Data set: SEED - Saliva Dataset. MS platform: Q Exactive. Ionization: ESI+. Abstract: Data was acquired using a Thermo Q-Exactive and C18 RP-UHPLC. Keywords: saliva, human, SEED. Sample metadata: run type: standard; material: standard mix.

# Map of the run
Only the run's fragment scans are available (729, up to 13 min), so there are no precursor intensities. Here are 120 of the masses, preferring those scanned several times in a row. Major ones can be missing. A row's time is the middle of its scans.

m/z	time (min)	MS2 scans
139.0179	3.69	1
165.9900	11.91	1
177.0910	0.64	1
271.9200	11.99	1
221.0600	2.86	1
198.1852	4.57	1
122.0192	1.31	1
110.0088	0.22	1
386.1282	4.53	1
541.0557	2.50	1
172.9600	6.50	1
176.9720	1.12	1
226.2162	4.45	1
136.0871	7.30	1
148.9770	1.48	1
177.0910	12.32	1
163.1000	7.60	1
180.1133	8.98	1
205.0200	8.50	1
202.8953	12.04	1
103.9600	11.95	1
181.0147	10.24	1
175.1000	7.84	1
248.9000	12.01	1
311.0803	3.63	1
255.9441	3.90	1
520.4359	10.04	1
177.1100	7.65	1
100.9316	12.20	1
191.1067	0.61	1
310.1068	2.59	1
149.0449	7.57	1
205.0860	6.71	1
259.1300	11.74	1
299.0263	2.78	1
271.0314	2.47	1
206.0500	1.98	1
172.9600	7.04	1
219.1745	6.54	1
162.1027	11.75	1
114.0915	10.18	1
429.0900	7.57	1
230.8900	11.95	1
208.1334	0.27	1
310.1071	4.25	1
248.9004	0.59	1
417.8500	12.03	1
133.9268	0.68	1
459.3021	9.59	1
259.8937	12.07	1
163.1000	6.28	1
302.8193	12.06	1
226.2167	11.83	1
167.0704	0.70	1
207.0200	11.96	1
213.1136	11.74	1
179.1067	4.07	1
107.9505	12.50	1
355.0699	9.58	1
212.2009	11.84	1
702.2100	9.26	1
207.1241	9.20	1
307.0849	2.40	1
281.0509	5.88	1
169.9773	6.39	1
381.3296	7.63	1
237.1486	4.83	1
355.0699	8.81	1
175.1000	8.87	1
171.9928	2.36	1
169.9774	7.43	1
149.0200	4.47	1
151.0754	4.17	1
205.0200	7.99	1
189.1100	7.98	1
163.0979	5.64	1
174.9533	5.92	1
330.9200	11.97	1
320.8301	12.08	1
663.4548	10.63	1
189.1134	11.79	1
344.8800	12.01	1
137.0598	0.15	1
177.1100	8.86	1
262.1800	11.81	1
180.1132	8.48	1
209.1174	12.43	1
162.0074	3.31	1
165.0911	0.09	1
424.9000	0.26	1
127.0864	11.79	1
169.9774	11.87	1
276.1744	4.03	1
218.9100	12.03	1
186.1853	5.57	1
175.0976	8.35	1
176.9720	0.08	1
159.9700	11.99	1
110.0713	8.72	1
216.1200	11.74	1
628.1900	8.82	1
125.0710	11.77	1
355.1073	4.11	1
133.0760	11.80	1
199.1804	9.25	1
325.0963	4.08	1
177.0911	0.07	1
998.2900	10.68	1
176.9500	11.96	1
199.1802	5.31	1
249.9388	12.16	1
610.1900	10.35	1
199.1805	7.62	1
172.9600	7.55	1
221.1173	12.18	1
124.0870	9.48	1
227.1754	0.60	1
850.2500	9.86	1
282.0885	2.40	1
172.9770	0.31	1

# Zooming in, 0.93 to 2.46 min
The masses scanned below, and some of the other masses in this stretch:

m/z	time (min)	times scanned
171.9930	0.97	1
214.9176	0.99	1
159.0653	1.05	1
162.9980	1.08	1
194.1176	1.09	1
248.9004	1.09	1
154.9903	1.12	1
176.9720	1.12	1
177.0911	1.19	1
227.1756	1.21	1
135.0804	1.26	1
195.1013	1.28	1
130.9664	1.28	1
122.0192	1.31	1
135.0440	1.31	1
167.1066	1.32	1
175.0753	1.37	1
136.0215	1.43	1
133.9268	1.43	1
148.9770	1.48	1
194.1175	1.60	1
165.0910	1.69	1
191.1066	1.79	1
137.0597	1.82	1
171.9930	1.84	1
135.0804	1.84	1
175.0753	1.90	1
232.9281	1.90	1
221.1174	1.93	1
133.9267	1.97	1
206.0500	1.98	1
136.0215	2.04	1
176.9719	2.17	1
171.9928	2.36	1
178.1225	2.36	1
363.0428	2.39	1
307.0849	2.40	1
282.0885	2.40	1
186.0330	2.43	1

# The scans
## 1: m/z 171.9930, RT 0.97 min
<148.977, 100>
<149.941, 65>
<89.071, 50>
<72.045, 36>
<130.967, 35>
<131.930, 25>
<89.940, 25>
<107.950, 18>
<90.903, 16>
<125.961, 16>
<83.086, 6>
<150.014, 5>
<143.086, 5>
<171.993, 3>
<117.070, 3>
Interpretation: Reads as inorganic or metal-containing ion. A better scan would help confirm this.

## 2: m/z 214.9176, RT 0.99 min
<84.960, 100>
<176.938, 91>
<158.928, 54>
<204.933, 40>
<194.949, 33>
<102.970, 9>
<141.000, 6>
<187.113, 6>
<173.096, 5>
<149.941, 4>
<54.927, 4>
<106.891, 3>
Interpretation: Reads as inorganic or metal-containing ion.

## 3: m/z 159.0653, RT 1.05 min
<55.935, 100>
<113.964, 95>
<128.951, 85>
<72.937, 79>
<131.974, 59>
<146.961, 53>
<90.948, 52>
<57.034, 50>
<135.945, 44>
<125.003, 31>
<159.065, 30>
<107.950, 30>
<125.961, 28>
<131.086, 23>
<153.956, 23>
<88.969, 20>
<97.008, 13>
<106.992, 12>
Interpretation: Ion formula probably C7H11O4+. A better scan would help confirm this. Much of the strong signal is not assigned to this ion.

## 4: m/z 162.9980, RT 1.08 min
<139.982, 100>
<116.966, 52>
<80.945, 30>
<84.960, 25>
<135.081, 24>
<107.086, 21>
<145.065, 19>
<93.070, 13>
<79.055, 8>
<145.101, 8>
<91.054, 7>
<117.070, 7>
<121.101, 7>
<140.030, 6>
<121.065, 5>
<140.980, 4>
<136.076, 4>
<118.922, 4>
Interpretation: Reads as inorganic or metal-containing ion.

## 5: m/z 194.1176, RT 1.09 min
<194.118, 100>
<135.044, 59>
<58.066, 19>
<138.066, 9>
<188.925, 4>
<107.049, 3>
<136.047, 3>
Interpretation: Tentatively (4-carboxyphenyl)methyl-trimethylazanium, C[N+](C)(C)Cc1ccc(C(=O)O)cc1 (C11H16NO2, [M]+).
Candidates for C11H16NO2 [M]+, with the chance of each:
  (4-carboxyphenyl)methyl-trimethylazanium, C[N+](C)(C)Cc1ccc(C(=O)O)cc1 0.56
  (3-carboxyphenyl)methyl-trimethylazanium, C[N+](C)(C)Cc1cccc(C(=O)O)c1 0.06
  not listed 0.38
Peak assignments:
  m/z 194.118 precursor
  m/z 135.044 C8H7O2+ loss of C3H9N
  m/z 107.049 C7H7O+ loss of C4H9NO
  m/z 58.066 C3H8N+

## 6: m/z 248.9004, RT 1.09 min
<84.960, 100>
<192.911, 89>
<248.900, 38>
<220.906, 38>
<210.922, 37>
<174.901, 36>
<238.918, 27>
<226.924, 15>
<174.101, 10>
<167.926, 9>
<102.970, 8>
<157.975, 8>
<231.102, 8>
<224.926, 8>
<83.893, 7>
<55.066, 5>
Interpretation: Reads as inorganic or metal-containing ion.

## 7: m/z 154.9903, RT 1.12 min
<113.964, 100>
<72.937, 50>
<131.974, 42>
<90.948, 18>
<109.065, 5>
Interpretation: Reads as inorganic or metal-containing ion.

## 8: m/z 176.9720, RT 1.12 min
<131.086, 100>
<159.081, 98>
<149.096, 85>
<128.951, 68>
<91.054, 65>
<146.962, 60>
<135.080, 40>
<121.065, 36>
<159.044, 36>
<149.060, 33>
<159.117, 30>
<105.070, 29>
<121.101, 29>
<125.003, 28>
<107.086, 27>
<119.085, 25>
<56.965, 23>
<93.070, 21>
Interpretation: Precursor loses CH2O to 146.962. No formula scored well. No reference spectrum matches.

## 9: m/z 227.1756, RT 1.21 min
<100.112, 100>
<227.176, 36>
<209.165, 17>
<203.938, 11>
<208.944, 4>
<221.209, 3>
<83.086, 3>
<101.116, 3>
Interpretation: C12H23N2O2+; most likely C12H22N2O2 as [M+H]+. No structure assigned.
Candidates for C12H22N2O2 [M+H]+, with the chance of each:
  1,8-diazacyclotetradecane-2,7-dione, O=C1CCCCC(=O)NCCCCCCN1 0.56
  not listed 0.44
Peak assignments:
  m/z 227.176 precursor
  m/z 209.165 C12H21N2O+ loss of H2O
  m/z 100.112 C6H14N+

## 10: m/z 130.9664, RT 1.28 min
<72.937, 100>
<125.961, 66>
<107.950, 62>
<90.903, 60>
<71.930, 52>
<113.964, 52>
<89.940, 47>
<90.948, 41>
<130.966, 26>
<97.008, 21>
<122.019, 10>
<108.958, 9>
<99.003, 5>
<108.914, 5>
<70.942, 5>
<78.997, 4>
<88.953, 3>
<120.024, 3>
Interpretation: Probably not a sample metabolite as such: iron adduct ion, FeC2H5NO2+.

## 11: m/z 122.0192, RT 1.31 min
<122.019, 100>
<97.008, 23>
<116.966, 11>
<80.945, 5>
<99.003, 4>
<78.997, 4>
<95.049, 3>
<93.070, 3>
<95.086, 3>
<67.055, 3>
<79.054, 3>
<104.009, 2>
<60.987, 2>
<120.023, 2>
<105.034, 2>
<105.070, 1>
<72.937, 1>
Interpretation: Precursor loses H2O to 104.009. No formula scored well. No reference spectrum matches.

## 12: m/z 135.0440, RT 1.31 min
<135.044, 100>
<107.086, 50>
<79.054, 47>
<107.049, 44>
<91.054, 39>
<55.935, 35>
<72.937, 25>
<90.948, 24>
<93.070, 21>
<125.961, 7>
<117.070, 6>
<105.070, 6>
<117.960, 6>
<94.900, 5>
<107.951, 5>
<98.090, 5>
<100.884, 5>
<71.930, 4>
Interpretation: Composition C8H7O2+; not identified further.

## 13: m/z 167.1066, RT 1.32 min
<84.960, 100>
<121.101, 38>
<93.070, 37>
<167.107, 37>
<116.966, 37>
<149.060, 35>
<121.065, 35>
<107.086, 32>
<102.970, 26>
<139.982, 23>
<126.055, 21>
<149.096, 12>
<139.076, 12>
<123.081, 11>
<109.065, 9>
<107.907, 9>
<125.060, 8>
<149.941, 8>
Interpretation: C10H15O2+; most likely C10H14O2 as [M+H]+. No structure assigned.

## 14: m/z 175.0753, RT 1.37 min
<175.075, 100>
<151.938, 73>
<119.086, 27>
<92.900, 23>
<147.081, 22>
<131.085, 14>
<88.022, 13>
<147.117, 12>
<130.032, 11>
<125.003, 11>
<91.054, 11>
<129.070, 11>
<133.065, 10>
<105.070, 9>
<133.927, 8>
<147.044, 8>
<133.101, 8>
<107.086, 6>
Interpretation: Ion formula probably C11H11O2+.

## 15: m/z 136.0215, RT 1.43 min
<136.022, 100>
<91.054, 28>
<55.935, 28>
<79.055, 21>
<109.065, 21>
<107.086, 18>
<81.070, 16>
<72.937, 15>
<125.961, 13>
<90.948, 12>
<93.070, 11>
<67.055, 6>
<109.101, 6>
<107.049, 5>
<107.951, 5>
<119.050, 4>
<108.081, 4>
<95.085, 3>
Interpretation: No formula scored well. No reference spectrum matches.

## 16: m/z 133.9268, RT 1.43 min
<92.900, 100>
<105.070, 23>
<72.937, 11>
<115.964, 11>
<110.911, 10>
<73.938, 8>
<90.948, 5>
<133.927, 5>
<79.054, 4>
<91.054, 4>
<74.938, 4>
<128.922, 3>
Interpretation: Reads as inorganic or metal-containing ion.

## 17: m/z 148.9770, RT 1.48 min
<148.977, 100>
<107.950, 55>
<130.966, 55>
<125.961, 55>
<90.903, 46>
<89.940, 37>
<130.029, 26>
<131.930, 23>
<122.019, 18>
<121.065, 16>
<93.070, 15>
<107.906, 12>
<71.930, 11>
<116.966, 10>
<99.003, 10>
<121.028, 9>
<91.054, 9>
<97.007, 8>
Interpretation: Reads as inorganic or metal-containing ion.

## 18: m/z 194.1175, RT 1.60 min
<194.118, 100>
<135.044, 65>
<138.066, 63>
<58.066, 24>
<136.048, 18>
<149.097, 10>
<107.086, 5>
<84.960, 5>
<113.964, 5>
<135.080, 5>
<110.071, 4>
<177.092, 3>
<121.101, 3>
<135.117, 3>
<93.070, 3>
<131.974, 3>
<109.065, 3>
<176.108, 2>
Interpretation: C11H16NO2+; most likely C11H15NO2 as [M+H]+. No structure assigned.
Candidates for C11H15NO2 [M+H]+, with the chance of each:
  2-amino-1-(4-methoxyphenyl)butan-1-one, CCC(N)C(=O)c1ccc(OC)cc1 0.16
  1,3-Benzodioxolylbutanamine, CCC(N)Cc1ccc2c(c1)OCO2 0.06
  5-(1-aminopropyl)-6,7-dihydro-5H-1-benzofuran-4-one, CCC(N)C1CCc2occc2C1=O 0.04
  not listed 0.74
Peak assignments:
  m/z 194.118 precursor
  m/z 177.092 C11H13O2+ loss of NH3
  m/z 149.097 C10H13O+ loss of CH3NO
  m/z 135.117 C10H15+ loss of CHNO2
  m/z 135.080 C9H11O+ loss of C2H5NO
  m/z 135.044 C8H7O2+ loss of C3H9N
  m/z 121.101 C9H13+ loss of C2H3NO2
  m/z 107.086 C8H11+ loss of C3H5NO2
  m/z 93.070 C7H9+
  m/z 58.066 C3H8N+

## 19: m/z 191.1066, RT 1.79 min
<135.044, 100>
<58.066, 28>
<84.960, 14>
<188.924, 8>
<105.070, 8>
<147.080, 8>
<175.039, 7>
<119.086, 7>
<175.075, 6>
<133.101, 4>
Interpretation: Ion formula probably C12H15O2+.
Peak assignments:
  m/z 175.075 C11H11O2+ loss of CH4
  m/z 147.080 C10H11O+ loss of C2H4O
  m/z 135.044 C8H7O2+ loss of C4H8
  m/z 133.101 C10H13+ loss of C2H2O2
  m/z 119.086 C9H11+ loss of C3H4O2
  m/z 105.070 C8H9+ loss of C4H6O2

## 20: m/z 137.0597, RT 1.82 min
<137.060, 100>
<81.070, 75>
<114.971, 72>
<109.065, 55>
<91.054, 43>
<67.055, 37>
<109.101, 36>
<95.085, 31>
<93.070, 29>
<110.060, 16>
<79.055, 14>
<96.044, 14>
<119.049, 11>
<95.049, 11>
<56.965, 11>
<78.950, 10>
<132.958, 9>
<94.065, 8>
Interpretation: Composition C8H9O2+; not identified further.
Peak assignments:
  m/z 137.060 precursor
  m/z 119.049 C8H7O+ loss of H2O
  m/z 109.065 C7H9O+ loss of CO
  m/z 95.049 C6H7O+ loss of C2H2O
  m/z 93.070 C7H9+ loss of CO2
  m/z 91.054 C7H7+ loss of CH2O2
  m/z 81.070 C6H9+ loss of C2O2
  m/z 79.055 C6H7+ loss of C2H2O2
  m/z 67.055 C5H7+ loss of C3H2O2

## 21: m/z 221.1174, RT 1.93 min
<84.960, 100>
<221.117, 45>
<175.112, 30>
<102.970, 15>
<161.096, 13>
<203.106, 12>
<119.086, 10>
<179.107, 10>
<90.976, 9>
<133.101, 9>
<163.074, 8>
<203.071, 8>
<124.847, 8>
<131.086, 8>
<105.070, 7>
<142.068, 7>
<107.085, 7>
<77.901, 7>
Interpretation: Ion formula probably C13H17O3+. This ion alone may not settle the call.

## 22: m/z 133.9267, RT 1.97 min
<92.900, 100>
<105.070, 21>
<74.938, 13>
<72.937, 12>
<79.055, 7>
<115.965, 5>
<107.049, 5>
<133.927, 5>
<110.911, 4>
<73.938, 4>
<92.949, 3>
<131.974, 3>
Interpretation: Reads as inorganic or metal-containing ion.

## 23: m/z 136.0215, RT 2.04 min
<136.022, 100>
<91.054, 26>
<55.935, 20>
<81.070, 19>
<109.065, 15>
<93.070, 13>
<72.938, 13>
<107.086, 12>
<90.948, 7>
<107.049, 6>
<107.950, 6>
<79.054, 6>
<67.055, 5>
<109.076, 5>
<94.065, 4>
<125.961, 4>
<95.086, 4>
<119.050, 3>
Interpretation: No formula scored well. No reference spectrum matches.

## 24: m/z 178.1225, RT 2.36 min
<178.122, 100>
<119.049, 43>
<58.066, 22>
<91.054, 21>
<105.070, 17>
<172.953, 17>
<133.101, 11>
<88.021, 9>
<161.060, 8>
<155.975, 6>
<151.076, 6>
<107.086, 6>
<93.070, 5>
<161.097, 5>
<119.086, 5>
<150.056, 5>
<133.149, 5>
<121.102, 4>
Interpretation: Composition C11H16NO+; not identified further.
Candidates for C11H16NO [M]+, with the chance of each:
  (2-formylphenyl)methyl-trimethylazanium, C[N+](C)(C)Cc1ccccc1C=O 0.16
  trimethyl(phenacyl)azanium, C[N+](C)(C)CC(=O)c1ccccc1 0.09
  (3-formylphenyl)methyl-trimethylazanium, C[N+](C)(C)Cc1cccc(C=O)c1 0.06
  not listed 0.69
Peak assignments:
  m/z 178.122 precursor
  m/z 161.097 C11H13O+ loss of NH3
  m/z 133.101 C10H13+ loss of CH3NO
  m/z 121.102 C9H13+ loss of C2H3NO
  m/z 119.086 C9H11+ loss of C2H5NO
  m/z 119.049 C8H7O+ loss of C3H9N
  m/z 107.086 C8H11+ loss of C3H5NO
  m/z 105.070 C8H9+ loss of C3H7NO
  m/z 93.070 C7H9+ loss of C4H7NO
  m/z 91.054 C7H7+ loss of C4H9NO
  m/z 58.066 C3H8N+

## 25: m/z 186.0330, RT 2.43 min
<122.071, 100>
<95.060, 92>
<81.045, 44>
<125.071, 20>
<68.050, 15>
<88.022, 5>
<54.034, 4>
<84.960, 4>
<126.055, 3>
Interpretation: Composition C6H8N3O2S+; not identified further.
Peak assignments:
  m/z 122.071 C6H8N3+ loss of O2S
  m/z 95.060 C5H7N2+ loss of CHNO2S
  m/z 88.022 C3H6NS+ loss of C3H2N2O2
  m/z 81.045 C4H5N2+
  m/z 68.050 C4H6N+
  m/z 54.034 C3H4N+

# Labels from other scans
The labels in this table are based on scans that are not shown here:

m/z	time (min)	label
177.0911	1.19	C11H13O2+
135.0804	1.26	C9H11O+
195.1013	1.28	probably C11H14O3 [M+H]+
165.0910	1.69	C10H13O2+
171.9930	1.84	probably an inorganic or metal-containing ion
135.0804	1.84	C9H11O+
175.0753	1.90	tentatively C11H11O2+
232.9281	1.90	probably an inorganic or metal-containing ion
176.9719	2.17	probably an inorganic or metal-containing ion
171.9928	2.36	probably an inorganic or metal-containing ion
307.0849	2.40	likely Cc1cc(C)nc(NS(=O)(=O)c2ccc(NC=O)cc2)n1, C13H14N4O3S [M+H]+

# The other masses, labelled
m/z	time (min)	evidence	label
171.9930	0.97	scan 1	probably an inorganic or metal-containing ion
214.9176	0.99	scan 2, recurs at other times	probably an inorganic or metal-containing ion (perhaps background, or a peak's tail)
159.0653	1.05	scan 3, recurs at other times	tentatively C7H11O4+ (the spectrum may be mixed) (perhaps background, or a peak's tail)
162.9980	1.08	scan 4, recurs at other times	probably an inorganic or metal-containing ion (perhaps background, or a peak's tail)
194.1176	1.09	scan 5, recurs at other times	tentatively (4-carboxyphenyl)methyl-trimethylazanium, C11H16NO2 [M]+, usually a lab contaminant (perhaps background, or a peak's tail)
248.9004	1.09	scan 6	probably an inorganic or metal-containing ion
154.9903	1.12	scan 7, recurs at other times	probably an inorganic or metal-containing ion (perhaps background, or a peak's tail)
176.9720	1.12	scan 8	unknown
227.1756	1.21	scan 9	probably C12H22N2O2 [M+H]+
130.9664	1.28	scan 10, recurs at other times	probably an iron adduct ion (perhaps background, or a peak's tail)
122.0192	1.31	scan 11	unknown
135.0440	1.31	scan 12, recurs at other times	probably C8H7O2+ (perhaps background, or a peak's tail)
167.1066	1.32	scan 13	probably C10H14O2 [M+H]+
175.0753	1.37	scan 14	tentatively C11H11O2+
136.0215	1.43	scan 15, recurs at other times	unknown (perhaps background, or a peak's tail)
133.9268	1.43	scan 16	probably an inorganic or metal-containing ion
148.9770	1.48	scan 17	probably an inorganic or metal-containing ion
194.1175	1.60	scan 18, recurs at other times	probably C11H15NO2 [M+H]+ (perhaps background, or a peak's tail)
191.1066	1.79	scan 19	tentatively C12H15O2+
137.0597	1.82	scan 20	C8H9O2+
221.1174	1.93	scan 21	tentatively C13H17O3+
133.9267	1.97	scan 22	probably an inorganic or metal-containing ion
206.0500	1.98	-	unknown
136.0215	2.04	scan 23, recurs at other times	unknown (perhaps background, or a peak's tail)
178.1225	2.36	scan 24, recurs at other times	C11H16NO+ (perhaps background, or a peak's tail)
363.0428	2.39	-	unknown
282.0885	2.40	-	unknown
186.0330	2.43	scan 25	C6H8N3O2S+